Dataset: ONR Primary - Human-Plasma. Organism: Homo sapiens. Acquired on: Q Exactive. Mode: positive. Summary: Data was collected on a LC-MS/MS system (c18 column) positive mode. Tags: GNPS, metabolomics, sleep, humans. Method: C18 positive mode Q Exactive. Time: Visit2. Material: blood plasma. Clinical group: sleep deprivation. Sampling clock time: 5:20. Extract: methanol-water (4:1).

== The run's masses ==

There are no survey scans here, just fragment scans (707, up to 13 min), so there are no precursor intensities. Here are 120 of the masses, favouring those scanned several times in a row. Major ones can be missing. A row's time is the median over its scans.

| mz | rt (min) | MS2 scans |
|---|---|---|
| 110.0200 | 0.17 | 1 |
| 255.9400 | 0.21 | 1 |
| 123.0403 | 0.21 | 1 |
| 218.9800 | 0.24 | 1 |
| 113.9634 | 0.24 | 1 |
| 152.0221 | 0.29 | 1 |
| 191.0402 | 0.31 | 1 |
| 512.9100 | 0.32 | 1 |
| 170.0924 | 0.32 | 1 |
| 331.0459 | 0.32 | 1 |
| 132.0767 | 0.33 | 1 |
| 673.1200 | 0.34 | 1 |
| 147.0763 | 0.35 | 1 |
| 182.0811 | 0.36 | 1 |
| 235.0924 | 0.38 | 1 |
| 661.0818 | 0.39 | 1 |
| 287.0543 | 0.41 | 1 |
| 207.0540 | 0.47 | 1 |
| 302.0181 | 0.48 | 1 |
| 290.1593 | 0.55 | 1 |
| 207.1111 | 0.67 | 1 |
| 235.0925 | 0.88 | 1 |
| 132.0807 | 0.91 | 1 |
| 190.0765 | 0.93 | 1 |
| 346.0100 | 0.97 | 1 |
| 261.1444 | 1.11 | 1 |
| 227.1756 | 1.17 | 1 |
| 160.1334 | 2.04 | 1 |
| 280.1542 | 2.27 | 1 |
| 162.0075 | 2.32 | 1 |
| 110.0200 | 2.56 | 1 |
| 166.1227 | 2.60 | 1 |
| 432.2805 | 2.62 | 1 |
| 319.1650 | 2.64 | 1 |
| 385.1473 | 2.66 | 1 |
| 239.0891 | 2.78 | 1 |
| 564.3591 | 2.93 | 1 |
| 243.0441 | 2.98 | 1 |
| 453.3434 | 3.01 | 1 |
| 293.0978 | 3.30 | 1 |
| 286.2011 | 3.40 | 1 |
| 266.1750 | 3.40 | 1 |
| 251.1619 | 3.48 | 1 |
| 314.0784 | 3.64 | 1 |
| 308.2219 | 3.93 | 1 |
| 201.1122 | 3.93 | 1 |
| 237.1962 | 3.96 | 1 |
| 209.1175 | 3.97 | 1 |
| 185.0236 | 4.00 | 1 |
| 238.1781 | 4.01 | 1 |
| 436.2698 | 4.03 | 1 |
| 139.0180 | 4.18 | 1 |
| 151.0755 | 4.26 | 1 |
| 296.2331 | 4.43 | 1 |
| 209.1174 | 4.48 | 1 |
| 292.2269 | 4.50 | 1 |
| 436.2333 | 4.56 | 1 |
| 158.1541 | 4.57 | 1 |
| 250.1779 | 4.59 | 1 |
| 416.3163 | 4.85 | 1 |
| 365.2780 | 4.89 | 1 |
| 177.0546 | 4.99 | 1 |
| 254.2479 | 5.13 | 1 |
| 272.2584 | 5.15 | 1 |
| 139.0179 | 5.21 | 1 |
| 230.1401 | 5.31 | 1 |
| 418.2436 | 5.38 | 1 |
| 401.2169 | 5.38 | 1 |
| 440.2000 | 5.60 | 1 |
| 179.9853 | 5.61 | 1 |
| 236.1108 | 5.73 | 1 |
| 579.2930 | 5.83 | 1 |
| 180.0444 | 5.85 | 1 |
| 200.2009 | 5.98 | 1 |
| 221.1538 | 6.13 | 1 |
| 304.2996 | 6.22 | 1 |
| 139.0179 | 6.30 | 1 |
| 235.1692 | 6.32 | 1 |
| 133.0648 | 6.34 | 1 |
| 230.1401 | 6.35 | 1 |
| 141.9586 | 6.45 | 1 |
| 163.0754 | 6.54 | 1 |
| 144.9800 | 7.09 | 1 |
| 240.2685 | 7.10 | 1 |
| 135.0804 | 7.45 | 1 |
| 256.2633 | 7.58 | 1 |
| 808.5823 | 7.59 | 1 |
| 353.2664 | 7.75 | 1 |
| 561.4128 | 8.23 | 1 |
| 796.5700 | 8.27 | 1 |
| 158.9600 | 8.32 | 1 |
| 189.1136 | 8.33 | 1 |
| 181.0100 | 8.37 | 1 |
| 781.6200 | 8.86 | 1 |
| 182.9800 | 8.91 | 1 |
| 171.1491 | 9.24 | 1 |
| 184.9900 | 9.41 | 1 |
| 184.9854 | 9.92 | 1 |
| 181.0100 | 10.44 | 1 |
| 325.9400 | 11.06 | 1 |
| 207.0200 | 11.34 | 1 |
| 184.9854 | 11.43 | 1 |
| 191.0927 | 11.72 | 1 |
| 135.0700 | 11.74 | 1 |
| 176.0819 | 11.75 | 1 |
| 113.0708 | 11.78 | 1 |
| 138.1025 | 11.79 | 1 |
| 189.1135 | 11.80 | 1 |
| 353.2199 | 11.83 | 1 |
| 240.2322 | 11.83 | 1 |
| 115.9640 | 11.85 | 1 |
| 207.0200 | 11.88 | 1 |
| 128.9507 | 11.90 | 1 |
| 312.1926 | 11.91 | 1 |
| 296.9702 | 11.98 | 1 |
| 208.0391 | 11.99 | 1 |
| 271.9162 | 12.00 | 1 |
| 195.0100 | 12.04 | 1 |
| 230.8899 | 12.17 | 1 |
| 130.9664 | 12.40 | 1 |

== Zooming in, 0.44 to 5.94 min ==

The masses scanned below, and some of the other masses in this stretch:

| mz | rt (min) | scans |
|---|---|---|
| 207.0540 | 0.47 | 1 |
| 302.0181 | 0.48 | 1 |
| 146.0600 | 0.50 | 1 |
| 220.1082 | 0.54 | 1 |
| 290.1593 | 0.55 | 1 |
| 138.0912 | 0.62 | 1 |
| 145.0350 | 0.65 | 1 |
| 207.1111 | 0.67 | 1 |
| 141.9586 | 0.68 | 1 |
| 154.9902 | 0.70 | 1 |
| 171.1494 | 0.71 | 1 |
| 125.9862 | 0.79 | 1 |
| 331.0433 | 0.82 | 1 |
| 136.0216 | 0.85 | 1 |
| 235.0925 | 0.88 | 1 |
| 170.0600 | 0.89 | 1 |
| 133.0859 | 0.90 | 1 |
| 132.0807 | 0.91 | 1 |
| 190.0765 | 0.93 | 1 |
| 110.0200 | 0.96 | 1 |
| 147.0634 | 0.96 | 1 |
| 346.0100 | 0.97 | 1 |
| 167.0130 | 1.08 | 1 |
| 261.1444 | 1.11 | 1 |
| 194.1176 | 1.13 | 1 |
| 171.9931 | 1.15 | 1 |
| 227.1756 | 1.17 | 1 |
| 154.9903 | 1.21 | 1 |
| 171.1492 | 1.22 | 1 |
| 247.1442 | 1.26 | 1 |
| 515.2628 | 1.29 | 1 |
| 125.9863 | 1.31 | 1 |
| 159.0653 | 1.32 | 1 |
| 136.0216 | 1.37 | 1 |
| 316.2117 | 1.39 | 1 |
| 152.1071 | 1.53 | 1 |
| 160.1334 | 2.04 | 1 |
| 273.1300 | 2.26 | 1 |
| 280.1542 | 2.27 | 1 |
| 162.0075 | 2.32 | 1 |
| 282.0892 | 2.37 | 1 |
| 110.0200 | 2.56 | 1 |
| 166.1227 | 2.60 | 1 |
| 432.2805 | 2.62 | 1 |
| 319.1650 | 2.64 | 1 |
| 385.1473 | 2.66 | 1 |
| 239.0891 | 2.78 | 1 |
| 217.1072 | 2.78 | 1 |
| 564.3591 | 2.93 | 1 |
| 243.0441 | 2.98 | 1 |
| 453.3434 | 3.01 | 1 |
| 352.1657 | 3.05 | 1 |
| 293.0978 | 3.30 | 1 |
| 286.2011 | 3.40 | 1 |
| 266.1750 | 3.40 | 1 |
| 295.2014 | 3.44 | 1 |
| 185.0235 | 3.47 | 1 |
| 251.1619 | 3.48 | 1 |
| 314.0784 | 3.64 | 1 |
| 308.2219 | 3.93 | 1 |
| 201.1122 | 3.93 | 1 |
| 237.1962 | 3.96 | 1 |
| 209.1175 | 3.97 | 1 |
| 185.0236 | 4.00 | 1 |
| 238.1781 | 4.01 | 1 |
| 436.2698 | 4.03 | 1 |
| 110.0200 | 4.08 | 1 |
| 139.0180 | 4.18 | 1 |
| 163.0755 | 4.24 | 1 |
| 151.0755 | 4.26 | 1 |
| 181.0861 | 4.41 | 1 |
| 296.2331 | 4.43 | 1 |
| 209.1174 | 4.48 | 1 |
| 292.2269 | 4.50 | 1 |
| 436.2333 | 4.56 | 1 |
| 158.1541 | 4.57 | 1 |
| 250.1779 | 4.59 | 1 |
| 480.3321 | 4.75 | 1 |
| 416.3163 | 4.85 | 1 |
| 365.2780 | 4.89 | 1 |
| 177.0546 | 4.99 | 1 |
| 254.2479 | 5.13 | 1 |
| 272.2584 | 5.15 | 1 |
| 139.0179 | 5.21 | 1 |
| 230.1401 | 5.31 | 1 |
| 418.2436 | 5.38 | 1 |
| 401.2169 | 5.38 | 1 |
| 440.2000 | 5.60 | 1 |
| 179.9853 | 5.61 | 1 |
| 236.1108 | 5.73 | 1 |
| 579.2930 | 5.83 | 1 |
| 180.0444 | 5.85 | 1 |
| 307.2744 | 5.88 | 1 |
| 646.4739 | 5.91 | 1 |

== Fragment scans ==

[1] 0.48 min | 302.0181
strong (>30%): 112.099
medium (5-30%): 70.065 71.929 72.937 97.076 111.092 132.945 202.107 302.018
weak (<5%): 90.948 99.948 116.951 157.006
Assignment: Candidate ion formulas, none certain: C11H13ClN3OS2+, score 0.13. Fragments with one fitting formula: 97.076 C5H9N2+, 70.065 C4H8N+. Commonly read as 70.065 (proline immonium), though other structures fit.

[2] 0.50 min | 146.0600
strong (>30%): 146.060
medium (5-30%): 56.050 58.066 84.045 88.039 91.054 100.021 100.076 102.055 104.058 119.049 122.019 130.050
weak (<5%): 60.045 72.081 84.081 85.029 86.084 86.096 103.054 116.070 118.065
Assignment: Ion formula probably C9H8NO+. Possibly formed in the source.

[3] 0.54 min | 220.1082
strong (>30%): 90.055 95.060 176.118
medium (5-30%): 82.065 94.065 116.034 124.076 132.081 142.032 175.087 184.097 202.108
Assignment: C11H14N3O2+; most likely C11H13N3O2 as [M+H]+. No structure assigned.
Peaks:
176.118 = C10H14N3+ (loss of CO2)
175.087 = C10H11N2O+ (loss of CH3NO)
132.081 = C9H10N+ (loss of C2H4N2O2)
124.076 = C7H10NO+ (loss of C4H4N2O)
95.060 = C5H7N2+
94.065 = C6H8N+
90.055 = C3H8NO2+
82.065 = C5H8N+

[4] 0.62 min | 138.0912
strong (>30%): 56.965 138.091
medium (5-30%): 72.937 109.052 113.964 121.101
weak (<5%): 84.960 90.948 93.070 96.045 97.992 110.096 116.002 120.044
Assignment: Ion formula probably C8H12NO+. Possibly formed in the source.

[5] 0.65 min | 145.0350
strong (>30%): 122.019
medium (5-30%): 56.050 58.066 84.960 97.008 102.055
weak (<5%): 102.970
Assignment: Unassigned.

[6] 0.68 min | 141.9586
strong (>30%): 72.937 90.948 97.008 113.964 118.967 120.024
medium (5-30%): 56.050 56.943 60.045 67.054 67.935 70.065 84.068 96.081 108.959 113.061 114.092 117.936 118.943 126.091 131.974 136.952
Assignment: Likely inorganic or metal-containing ion.

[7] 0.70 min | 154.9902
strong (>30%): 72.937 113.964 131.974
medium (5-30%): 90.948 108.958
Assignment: Likely inorganic or metal-containing ion.

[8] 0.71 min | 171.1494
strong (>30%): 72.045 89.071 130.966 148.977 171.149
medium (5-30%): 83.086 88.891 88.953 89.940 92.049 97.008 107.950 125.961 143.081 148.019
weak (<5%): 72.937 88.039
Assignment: [M+H]+ of C9H18N2O; best candidate, uncertain: 3-Cyclohexyl-1,1-dimethylurea, CN(C)C(=O)NC1CCCCC1.
Structure candidates for C9H18N2O [M+H]+, most likely first:
3-Cyclohexyl-1,1-dimethylurea, CN(C)C(=O)NC1CCCCC1: 59%
none of these: 41%
Peaks:
171.149 = C9H19N2O+ (precursor)
92.049 = C6H6N+
89.071 = C3H9N2O+ (loss of C6H10)
83.086 = C6H11+ (loss of C3H8N2O)
72.045 = C3H6NO+ (loss of C6H13N)

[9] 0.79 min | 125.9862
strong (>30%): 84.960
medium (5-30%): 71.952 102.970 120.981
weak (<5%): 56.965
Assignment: Reads as calcium adduct ion (CaC3H4NO2+).

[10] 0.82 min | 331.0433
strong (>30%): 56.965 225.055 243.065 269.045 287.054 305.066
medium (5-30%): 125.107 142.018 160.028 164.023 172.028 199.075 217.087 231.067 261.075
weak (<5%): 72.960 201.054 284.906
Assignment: Precursor loses CO2 to 287.054. Fragments with one fitting formula: 125.107 C7H13N2+.

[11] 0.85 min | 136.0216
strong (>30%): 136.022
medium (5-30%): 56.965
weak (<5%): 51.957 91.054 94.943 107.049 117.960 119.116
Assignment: Likely inorganic or metal-containing ion.

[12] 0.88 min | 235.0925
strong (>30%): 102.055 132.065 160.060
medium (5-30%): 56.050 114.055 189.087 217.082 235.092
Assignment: Likely Ethylenediaminetriacetic acid, O=C(O)CNCCN(CC(=O)O)CC(=O)O (C8H14N2O6, [M+H]+). Class: Carboxylic acids and derivatives.
Structure candidates for C8H14N2O6 [M+H]+, most likely first:
Ethylenediaminetriacetic acid, O=C(O)CNCCN(CC(=O)O)CC(=O)O: 71%
none of these: 29%
Peaks:
235.092 = C8H15N2O6+ (precursor)
217.082 = C8H13N2O5+ (loss of H2O)
189.087 = C7H13N2O4+ (loss of CH2O2)
160.060 = C6H10NO4+ (*CCN(CC(=O)O)CC(=O)O)
132.065 = C5H10NO3+
114.055 = C5H8NO2+
102.055 = C4H8NO2+ (*CCNCC(=O)O)
56.050 = C3H6N+

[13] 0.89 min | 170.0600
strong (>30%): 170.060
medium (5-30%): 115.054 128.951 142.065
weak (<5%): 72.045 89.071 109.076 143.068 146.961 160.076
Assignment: [M+H-H2O]+ of C11H9NO2; best candidate, uncertain: Indoleacrylic acid, O=C(O)C=Cc1c[nH]c2ccccc12.
Structure candidates for C11H9NO2 [M+H-H2O]+, most likely first:
Indoleacrylic acid, O=C(O)C=Cc1c[nH]c2ccccc12: 60%
3-amino-2-naphthoic acid, Nc1cc2ccccc2cc1C(=O)O: 8%
none of these: 32%
Peaks:
170.060 = C11H8NO+ (precursor)
142.065 = C10H8N+ (loss of CO)
115.054 = C9H7+ (loss of C2HNO)

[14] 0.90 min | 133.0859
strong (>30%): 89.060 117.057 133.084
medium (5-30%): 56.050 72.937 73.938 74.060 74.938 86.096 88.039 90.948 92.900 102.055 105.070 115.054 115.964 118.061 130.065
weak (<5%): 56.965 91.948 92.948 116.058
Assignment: Fragments with one fitting formula: 102.055 C4H8NO2+, 89.060 C4H9O2+, 88.039 C3H6NO2+, 74.060 C3H8NO+, 56.050 C3H6N+. Commonly read as 89.060 (polyethylene glycol unit), though other structures fit.

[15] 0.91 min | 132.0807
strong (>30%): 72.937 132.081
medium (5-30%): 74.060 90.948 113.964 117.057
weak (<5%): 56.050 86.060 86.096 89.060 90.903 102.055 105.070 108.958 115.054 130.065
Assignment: The ion is C9H10N+.

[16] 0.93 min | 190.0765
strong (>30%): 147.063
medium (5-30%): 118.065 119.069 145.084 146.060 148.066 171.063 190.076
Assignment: Likely siloxane background ion.

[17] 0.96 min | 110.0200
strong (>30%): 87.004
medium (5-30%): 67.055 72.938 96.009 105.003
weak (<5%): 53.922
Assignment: Likely inorganic or metal-containing ion. This scan alone may not settle the call.

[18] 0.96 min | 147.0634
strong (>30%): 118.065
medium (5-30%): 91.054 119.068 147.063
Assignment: Unassigned.

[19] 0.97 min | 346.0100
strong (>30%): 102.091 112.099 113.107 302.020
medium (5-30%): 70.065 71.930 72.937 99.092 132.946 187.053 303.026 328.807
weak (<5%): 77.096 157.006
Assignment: Reads as iron adduct ion (FeC10H14N2O8+).

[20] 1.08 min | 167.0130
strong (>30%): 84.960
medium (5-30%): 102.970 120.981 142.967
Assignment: Likely inorganic or metal-containing ion.

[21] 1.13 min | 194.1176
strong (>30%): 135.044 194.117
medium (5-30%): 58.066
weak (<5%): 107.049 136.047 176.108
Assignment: Tentatively (4-carboxyphenyl)methyl-trimethylazanium, C[N+](C)(C)Cc1ccc(C(=O)O)cc1 or a related isomer (C11H16NO2, [M]+).
Structure candidates for C11H16NO2 [M]+, most likely first:
(4-carboxyphenyl)methyl-trimethylazanium, C[N+](C)(C)Cc1ccc(C(=O)O)cc1: 40%
(3-carboxyphenyl)methyl-trimethylazanium, C[N+](C)(C)Cc1cccc(C(=O)O)c1: 6%
none of these: 54%
Peaks:
194.117 = C11H16NO2+ (precursor)
176.108 = C11H14NO+ (loss of H2O)
135.044 = C8H7O2+ (loss of C3H9N)
107.049 = C7H7O+ (loss of C4H9NO)
58.066 = C3H8N+

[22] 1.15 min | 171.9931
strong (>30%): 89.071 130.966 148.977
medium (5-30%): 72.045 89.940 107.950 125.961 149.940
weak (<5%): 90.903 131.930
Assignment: Likely inorganic or metal-containing ion.

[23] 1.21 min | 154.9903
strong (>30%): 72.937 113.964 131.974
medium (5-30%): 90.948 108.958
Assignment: Likely inorganic or metal-containing ion.

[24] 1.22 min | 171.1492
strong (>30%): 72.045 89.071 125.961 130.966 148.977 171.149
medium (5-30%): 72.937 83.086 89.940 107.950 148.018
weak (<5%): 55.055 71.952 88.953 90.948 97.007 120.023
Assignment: Ion formula probably C9H19N2O+. Some main peaks are unassigned, so the spectrum may be mixed.

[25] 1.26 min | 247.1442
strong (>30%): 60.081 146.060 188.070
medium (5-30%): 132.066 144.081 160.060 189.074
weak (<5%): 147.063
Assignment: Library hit: Hypaphorine; C14H18N2O2; [M+H]+; [N+](C)(C)(C)C(Cc1c[nH]c2ccccc12)C(=O)[O-]. (Organic acids and derivatives / Carboxylic acids and derivatives).
Peaks:
188.070 = C11H10NO2+ (loss of C3H9N)
146.060 = C9H8NO+
144.081 = C10H10N+
60.081 = C3H10N+ protonated trimethylamine

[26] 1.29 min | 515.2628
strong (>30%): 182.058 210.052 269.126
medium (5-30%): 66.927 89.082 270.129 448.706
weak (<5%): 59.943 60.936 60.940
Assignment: Comes out with scan 25, and together they fit one molecule, C14H18N2O2, as [M+H]+ there and [2M+Na]+ here. The ion is then C28H36N4NaO4+.
Peaks:
269.126 = C14H18N2NaO2+
210.052 = C11H9NNaO2+
182.058 = C10H9NNaO+

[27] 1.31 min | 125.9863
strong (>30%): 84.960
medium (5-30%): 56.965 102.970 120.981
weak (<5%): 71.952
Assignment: Reads as calcium adduct ion (CaC3H4NO2+).

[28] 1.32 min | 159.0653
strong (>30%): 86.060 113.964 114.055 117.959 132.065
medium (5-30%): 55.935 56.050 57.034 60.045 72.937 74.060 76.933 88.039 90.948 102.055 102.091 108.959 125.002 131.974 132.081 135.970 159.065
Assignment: Ion formula probably C7H11O4+. This spectrum alone may not be enough to confirm it. Some main peaks are unassigned, so the spectrum may be mixed.

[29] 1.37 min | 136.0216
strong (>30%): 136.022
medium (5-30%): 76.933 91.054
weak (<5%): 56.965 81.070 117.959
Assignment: Ion formula probably C7H6NS+. This scan alone may not settle the call.

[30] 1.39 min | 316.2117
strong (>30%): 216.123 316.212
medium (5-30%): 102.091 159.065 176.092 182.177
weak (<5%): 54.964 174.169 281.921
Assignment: [M+H]+ of C16H29NO5; best candidate, uncertain: COC(=O)CCC(=O)OCCN1C(C)(C)CC(O)CC1(C)C.
Structure candidates for C16H29NO5 [M+H]+, most likely first:
COC(=O)CCC(=O)OCCN1C(C)(C)CC(O)CC1(C)C: 63%
C=C(CC(=O)OC)OOCCN1C(C)(C)CC(O)CC1(C)C: 6%
COC(=O)CCC(=O)OCCN1C(C)(C)CCC(O)C1(C)C: 3%
none of these: 28%
Peaks:
316.212 = C16H30NO5+ (precursor)
216.123 = C10H18NO4+
176.092 = C7H14NO4+
159.065 = C7H11O4+
102.091 = C5H12NO+

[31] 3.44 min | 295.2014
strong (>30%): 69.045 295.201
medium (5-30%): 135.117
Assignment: Ion formula probably C16H27N2O3+.
Peaks:
295.201 = C16H27N2O3+ (precursor)
135.117 = C10H15+
69.045 = C3H5N2+

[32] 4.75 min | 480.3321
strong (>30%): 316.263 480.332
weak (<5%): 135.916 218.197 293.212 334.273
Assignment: The ion is C27H46NO6+.
Peaks:
480.332 = C27H46NO6+ (precursor)
316.263 = C21H34NO+
293.212 = C18H29O3+

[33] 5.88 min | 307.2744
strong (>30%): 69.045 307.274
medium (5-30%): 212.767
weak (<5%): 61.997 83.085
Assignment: C19H35N2O+; most likely C19H34N2O as [M+H]+. No structure assigned.
Structure candidates for C19H34N2O [M+H]+, most likely first:
16-imidazol-1-ylhexadecanal, O=CCCCCCCCCCCCCCCCn1ccnc1: 33%
none of these: 67%
Peaks:
307.274 = C19H35N2O+ (precursor)
83.085 = C6H11+
69.045 = C3H5N2+

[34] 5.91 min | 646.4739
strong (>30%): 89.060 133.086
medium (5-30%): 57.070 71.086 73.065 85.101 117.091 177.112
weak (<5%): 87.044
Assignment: C31H68NO12+; most likely C31H64O12 as [M+NH4]+. No structure assigned. Class: Organooxygen compounds.
Structure candidates for C31H64O12 [M+NH4]+, most likely first:
CCCCCCCCCOCCOCCOCCOCCOCCOCCOCCOCCOCCOCCOCCO: 45%
none of these: 55%
Peaks:
177.112 = C8H17O4+
133.086 = C6H13O3+
117.091 = C6H13O2+
89.060 = C4H9O2+
87.044 = C4H7O2+
85.101 = C6H13+
73.065 = C4H9O+
71.086 = C5H11+
57.070 = C4H9+

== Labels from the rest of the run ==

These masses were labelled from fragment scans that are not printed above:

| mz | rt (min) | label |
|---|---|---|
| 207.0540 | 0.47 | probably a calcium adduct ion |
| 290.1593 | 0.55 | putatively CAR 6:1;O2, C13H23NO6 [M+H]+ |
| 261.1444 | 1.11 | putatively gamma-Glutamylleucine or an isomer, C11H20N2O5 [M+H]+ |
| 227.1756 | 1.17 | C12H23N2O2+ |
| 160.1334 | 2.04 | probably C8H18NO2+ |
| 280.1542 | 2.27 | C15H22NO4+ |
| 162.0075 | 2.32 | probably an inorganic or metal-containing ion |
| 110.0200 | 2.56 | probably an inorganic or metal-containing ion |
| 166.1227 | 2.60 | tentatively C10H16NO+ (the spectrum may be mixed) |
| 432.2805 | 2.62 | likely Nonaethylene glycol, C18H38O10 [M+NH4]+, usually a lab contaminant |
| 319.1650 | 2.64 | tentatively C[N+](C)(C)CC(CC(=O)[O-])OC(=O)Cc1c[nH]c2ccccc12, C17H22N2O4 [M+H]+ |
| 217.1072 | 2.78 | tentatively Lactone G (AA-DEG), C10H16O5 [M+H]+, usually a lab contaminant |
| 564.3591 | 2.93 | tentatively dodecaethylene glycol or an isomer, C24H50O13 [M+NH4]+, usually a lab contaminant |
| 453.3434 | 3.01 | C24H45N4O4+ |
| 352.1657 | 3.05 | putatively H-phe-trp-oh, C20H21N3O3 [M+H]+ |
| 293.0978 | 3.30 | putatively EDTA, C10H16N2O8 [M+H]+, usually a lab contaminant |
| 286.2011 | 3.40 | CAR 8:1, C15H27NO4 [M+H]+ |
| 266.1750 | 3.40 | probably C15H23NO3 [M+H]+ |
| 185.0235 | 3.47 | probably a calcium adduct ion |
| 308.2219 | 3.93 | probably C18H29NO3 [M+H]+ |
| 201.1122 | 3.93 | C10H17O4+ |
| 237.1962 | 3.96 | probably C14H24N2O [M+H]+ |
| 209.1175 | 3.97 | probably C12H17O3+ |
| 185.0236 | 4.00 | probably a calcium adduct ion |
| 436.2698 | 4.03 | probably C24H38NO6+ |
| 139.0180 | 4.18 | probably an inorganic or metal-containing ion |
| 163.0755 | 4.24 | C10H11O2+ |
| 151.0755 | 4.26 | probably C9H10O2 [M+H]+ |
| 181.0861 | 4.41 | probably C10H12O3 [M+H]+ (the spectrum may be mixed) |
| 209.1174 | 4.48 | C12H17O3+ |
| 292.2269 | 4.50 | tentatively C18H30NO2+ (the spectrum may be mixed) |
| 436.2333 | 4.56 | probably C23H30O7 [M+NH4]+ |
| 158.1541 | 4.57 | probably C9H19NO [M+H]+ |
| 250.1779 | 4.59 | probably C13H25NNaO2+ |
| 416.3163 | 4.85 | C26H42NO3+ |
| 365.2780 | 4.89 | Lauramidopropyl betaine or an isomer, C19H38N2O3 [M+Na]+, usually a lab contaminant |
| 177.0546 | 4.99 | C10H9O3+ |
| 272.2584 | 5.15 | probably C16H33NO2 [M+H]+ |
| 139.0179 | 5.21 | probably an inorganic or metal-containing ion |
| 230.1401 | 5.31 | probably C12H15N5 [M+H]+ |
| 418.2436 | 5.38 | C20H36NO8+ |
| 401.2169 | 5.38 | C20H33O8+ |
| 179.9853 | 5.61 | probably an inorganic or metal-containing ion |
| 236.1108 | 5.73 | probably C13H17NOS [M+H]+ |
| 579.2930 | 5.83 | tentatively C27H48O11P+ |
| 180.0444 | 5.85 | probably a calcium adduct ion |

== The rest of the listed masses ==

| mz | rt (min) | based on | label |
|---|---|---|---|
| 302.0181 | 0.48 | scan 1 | not assigned |
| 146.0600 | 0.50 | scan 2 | tentatively C9H8NO+ |
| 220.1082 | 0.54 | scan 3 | probably C11H13N3O2 [M+H]+ |
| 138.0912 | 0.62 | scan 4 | tentatively C8H12NO+ |
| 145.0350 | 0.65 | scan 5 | not assigned |
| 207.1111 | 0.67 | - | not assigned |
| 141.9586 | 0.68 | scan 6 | probably an inorganic or metal-containing ion |
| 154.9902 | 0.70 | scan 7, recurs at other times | probably an inorganic or metal-containing ion (perhaps background, or a peak's tail) |
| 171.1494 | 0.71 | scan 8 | tentatively 3-Cyclohexyl-1,1-dimethylurea, C9H18N2O [M+H]+ |
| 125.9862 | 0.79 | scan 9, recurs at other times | probably a calcium adduct ion (perhaps background, or a peak's tail) |
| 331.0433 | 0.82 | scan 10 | not assigned |
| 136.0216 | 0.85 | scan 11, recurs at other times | probably an inorganic or metal-containing ion (perhaps background, or a peak's tail) |
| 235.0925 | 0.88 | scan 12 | likely Ethylenediaminetriacetic acid, C8H14N2O6 [M+H]+ |
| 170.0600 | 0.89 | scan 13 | tentatively Indoleacrylic acid, C11H9NO2 [M+H-H2O]+ |
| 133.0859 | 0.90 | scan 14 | not assigned |
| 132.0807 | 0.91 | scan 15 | probably C9H10N+ |
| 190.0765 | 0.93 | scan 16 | probably a siloxane background ion |
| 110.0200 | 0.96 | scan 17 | probably an inorganic or metal-containing ion |
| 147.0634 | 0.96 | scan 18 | not assigned |
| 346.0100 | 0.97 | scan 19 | probably an iron adduct ion |
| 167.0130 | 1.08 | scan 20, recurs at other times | probably an inorganic or metal-containing ion (perhaps background, or a peak's tail) |
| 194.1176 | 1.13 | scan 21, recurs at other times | tentatively (4-carboxyphenyl)methyl-trimethylazanium or an isomer, C11H16NO2 [M]+, usually a lab contaminant (perhaps background, or a peak's tail) |
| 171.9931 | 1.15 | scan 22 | probably an inorganic or metal-containing ion |
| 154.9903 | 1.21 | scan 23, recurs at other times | probably an inorganic or metal-containing ion (perhaps background, or a peak's tail) |
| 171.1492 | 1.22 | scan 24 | tentatively C9H19N2O+ (the spectrum may be mixed) |
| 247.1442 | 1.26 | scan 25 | putatively Hypaphorine, C14H18N2O2 [M+H]+ |
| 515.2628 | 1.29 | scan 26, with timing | probably [2M+Na]+ of the molecule that gives 247.1442 (putatively Hypaphorine) |
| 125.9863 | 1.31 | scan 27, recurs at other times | probably a calcium adduct ion (perhaps background, or a peak's tail) |
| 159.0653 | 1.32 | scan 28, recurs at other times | tentatively C7H11O4+ (the spectrum may be mixed) (perhaps background, or a peak's tail) |
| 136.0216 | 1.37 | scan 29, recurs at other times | tentatively C7H6NS+ (perhaps background, or a peak's tail) |
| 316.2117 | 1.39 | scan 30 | tentatively COC(=O)CCC(=O)OCCN1C(C)(C)CC(O)CC1(C)C, C16H29NO5 [M+H]+, usually a lab contaminant |
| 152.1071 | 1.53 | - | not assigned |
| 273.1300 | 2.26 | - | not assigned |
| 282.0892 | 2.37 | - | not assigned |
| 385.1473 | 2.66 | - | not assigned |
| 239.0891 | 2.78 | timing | probably [M+Na]+ of the molecule that gives 217.1072 (tentatively Lactone G (AA-DEG)), usually a lab contaminant |
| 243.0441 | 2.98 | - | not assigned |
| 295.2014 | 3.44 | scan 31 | tentatively C16H27N2O3+ |
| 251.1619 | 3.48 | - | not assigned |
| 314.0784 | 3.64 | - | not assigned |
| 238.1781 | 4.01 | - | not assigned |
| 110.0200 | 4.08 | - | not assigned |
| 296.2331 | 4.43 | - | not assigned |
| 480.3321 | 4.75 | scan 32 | C27H46NO6+ |
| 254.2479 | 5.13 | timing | probably [M+H-H2O]+ of the molecule that gives 272.2584 (C16H33NO2) |
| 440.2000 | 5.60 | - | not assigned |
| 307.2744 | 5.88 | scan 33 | probably C19H34N2O [M+H]+ |
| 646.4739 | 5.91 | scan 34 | probably C31H64O12 [M+NH4]+, in a PEG-type series, so probably a contaminant |

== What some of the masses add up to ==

- At 1.26 min, 2 masses probably come from one molecule, putatively Hypaphorine (C14H18N2O2): 247.1442 [M+H]+ and 515.2628 [2M+Na]+.
- At 2.78 min, 2 masses probably come from one molecule, tentatively Lactone G (AA-DEG) (C10H16O5), usually a lab contaminant: 217.1072 [M+H]+ and 239.0891 [M+Na]+.
- At 5.15 min, 2 masses probably come from one molecule, C16H33NO2: 272.2584 [M+H]+ and 254.2479 [M+H-H2O]+.